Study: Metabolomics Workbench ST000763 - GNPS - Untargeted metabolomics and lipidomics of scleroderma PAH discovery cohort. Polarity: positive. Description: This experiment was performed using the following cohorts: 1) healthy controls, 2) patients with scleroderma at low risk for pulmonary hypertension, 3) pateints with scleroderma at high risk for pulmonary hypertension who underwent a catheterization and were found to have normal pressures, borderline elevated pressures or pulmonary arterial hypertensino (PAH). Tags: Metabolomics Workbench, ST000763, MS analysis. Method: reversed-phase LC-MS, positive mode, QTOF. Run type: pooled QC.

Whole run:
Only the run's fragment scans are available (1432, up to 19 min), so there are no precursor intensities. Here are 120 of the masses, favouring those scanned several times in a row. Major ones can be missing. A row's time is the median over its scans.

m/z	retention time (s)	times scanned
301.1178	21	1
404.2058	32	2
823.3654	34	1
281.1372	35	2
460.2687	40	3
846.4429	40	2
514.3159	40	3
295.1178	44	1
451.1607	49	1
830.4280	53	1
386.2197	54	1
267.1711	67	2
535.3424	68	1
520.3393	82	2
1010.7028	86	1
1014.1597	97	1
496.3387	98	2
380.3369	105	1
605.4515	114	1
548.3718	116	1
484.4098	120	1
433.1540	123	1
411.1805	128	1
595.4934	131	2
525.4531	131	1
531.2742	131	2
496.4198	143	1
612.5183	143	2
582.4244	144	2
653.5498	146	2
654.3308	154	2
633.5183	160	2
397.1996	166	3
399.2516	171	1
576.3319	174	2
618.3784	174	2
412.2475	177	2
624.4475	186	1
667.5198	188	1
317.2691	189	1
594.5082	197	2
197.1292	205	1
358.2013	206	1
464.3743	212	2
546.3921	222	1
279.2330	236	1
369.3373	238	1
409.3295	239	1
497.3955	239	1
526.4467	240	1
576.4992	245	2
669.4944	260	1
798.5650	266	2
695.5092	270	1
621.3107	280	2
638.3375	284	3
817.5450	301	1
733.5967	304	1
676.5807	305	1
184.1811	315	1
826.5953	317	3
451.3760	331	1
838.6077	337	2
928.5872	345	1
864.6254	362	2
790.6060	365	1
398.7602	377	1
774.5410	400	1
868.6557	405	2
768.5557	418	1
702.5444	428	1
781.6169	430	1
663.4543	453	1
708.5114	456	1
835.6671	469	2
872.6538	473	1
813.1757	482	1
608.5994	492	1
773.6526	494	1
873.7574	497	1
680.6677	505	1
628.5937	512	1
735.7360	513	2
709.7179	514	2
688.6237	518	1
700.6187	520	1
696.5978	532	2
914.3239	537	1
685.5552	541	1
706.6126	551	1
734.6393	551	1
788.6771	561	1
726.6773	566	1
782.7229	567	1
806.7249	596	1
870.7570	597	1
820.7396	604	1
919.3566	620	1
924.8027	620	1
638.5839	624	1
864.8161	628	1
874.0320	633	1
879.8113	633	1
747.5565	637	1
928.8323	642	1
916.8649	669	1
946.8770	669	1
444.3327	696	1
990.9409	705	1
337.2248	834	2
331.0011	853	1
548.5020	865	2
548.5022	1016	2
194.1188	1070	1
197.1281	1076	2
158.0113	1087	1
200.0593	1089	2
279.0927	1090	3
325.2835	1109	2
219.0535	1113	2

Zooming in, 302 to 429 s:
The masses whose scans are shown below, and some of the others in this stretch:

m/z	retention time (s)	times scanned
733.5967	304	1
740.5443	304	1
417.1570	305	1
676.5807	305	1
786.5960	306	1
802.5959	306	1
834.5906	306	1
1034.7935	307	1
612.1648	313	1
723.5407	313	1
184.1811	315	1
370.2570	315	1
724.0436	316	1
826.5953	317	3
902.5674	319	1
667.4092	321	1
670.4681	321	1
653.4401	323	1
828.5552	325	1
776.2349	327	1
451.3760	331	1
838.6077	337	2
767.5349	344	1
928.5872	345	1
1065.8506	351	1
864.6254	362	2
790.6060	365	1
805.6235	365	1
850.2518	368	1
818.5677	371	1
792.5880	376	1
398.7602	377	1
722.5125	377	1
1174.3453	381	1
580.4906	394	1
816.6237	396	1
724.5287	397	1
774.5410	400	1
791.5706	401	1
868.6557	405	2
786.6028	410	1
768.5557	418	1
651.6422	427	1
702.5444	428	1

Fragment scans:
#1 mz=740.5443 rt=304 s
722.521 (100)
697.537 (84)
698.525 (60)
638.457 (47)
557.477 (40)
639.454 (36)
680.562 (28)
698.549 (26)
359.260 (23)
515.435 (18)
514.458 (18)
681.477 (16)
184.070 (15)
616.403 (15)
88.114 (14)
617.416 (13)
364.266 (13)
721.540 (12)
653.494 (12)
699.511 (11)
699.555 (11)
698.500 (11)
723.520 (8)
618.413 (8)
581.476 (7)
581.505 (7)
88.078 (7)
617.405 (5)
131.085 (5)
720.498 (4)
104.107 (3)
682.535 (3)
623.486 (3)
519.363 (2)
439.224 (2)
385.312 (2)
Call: Neutral losses: C3H6 to 698.500, HNCO to 697.537. No formula scored well. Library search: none.

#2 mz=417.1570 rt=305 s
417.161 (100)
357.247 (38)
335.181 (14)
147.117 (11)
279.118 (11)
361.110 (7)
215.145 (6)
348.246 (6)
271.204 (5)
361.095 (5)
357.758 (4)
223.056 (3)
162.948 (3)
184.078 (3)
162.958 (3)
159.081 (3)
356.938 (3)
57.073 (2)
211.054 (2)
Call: Neutral losses: C4H8 to 361.095. Low-mass fragments fit 147.117 C11H15+. No formula scored well. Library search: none.

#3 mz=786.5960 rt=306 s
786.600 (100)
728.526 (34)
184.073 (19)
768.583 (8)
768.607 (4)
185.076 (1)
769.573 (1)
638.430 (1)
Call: Tentative composition C44H85NO8P+. A better scan would help confirm this.
Annotated peaks:
184.073 = C5H15NO4P+
728.526 = C40H75NO8P+ (C4H10 lost)
786.600 = C44H85NO8P+ precursor

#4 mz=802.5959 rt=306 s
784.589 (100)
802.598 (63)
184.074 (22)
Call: Tentative composition C44H85NO9P+. A better scan would help confirm this.
Annotated peaks:
184.074 = C5H15NO4P+
784.589 = C44H83NO8P+ (H2O lost)
802.598 = C44H85NO9P+ precursor

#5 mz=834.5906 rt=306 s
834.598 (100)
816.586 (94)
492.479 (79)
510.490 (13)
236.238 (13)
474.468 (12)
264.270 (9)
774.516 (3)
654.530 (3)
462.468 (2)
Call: A weak lead: Hex2Cer 32:1;O2, C44H83NO13, [M+H]+.
Annotated peaks:
236.238 = C16H30N+
264.270 = C18H34N+
474.468 = C32H60NO+
492.479 = C32H62NO2+
510.490 = C32H64NO3+
816.586 = C44H82NO12+ (H2O lost)
834.598 = C44H84NO13+ precursor

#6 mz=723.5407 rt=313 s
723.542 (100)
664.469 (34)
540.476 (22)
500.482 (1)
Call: A weak lead: SM 34:2;O2, C39H77N2O6P, [M+Na]+.
Annotated peaks:
664.469 = C36H68NNaO6P+ (C3H9N lost)
723.542 = C39H77N2NaO6P+ precursor

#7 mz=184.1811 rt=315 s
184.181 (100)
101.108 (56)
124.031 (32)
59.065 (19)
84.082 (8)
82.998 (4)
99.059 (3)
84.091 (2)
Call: Tentative composition C10H22N3+. This ion alone may not settle the call.
Annotated peaks:
84.082 = C5H10N+
101.108 = C5H13N2+ (C5H9N lost)
184.181 = C10H22N3+ precursor

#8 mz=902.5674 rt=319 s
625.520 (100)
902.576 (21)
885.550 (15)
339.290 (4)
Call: A weak lead: PI 38:6, C47H79O13P, [M+NH4]+. The selected precursor is its M+2 isotope peak.

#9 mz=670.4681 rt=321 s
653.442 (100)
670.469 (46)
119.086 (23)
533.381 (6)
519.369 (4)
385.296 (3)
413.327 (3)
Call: Likely formula C40H60O7 ([M+NH4]+, ion C40H64NO7+).
Annotated peaks:
119.086 = C9H11+
519.369 = C31H51O6+
653.442 = C40H61O7+ (NH3 lost)
670.469 = C40H64NO7+ precursor

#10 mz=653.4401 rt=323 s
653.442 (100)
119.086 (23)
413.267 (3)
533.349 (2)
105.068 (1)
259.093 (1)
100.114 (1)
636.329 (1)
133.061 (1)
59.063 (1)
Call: Elutes with scan 9, and the two masses fit one molecule, C40H60O7, as [M+NH4]+ there and [M+H]+ here. So this ion is probably C40H61O7+.
Annotated peaks:
119.086 = C9H11+
533.349 = C31H49O7+
653.442 = C40H61O7+ precursor

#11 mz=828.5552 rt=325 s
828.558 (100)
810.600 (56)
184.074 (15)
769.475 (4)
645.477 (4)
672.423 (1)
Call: Tentative composition C48H79NO8P+.

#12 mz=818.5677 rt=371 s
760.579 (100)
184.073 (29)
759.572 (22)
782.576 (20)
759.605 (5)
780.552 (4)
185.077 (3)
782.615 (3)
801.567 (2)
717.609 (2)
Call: Tentative composition C45H82NNaO8P+. This ion alone may not settle the call.

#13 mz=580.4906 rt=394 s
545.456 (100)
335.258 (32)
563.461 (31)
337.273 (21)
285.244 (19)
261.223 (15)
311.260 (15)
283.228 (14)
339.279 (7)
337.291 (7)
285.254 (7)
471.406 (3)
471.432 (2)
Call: DG 32:3, C35H62O5, [M+NH4]+; diacylglycerol by its class-specific fragments. Only the total of carbons and double bonds is known.
Annotated peaks:
261.223 = C18H29O+
283.228 = C17H31O3+
285.244 = C17H33O3+
311.260 = C19H35O3+
335.258 = C21H35O3+
337.273 = C21H37O3+
545.456 = C35H61O4+ (H2O + NH3 lost)

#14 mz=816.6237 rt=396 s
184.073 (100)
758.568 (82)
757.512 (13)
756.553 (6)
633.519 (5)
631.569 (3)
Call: Tentative composition C49H87NO6P+. This ion alone may not settle the call.
Annotated peaks:
184.073 = C5H15NO4P+
758.568 = C46H79O6P+•

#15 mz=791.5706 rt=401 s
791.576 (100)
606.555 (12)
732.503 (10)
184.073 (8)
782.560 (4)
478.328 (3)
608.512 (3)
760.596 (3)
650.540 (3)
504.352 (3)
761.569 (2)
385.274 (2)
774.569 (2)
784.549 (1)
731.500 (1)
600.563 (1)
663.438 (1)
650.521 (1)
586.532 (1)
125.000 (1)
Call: A weak lead: PE O-40:8, C45H76NO7P, [M+NH4]+. This ion alone may not settle the call.
Annotated peaks:
125.000 = C2H6O4P+
504.352 = C29H49N2O3P+•
586.532 = C35H73NO3P+
663.438 = C38H64O7P+
731.500 = C43H72O7P+ (C2H8N2 lost)
774.569 = C45H79N2O6P+•
791.576 = C45H80N2O7P+ precursor

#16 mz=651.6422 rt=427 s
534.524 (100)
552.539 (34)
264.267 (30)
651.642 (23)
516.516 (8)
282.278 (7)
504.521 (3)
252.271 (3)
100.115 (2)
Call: Tentative formulas, best first: C41H83N2O3+, score 0.36. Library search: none.

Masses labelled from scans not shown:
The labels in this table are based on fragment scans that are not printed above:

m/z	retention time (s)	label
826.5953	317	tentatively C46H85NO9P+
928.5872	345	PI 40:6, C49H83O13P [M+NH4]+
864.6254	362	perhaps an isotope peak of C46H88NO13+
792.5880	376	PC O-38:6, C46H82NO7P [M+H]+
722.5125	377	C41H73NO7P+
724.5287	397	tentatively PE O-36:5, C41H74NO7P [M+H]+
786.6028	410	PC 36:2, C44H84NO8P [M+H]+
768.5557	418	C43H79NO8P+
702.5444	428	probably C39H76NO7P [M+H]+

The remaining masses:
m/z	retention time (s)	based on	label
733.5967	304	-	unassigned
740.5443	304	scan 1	unassigned
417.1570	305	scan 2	unassigned
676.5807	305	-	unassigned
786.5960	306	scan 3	tentatively C44H85NO8P+
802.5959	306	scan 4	tentatively C44H85NO9P+
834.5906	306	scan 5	tentatively Hex2Cer 32:1;O2, C44H83NO13 [M+H]+
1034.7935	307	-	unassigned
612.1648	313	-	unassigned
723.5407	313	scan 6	tentatively SM 34:2;O2, C39H77N2O6P [M+Na]+
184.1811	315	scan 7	tentatively C10H22N3+
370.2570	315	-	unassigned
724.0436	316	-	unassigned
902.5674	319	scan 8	perhaps an isotope peak of C47H83NO13P+
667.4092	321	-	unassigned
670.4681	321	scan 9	probably C40H60O7 [M+NH4]+
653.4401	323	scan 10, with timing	probably [M+H]+ of the molecule that gives 670.4681 (C40H60O7)
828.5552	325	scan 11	tentatively C48H79NO8P+
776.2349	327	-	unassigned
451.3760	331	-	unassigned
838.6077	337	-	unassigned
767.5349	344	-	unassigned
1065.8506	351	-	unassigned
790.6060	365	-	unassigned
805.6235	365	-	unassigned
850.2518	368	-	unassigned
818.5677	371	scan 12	tentatively C45H82NNaO8P+
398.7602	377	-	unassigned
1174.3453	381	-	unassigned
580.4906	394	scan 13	DG 32:3, C35H62O5 [M+NH4]+
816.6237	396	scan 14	tentatively C49H87NO6P+
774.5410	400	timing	probably [M+H]+ of the molecule that gives 791.5706 (tentatively PE O-40:8)
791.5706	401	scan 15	tentatively PE O-40:8, C45H76NO7P [M+NH4]+
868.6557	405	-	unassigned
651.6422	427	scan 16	unassigned

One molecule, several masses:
- At 321 s, 2 masses probably come from one molecule, C40H60O7: 670.4681 [M+NH4]+ and 653.4401 [M+H]+.
- At 401 s, 2 masses probably come from one molecule, tentatively PE O-40:8 (C45H76NO7P): 791.5706 [M+NH4]+ and 774.5410 [M+H]+.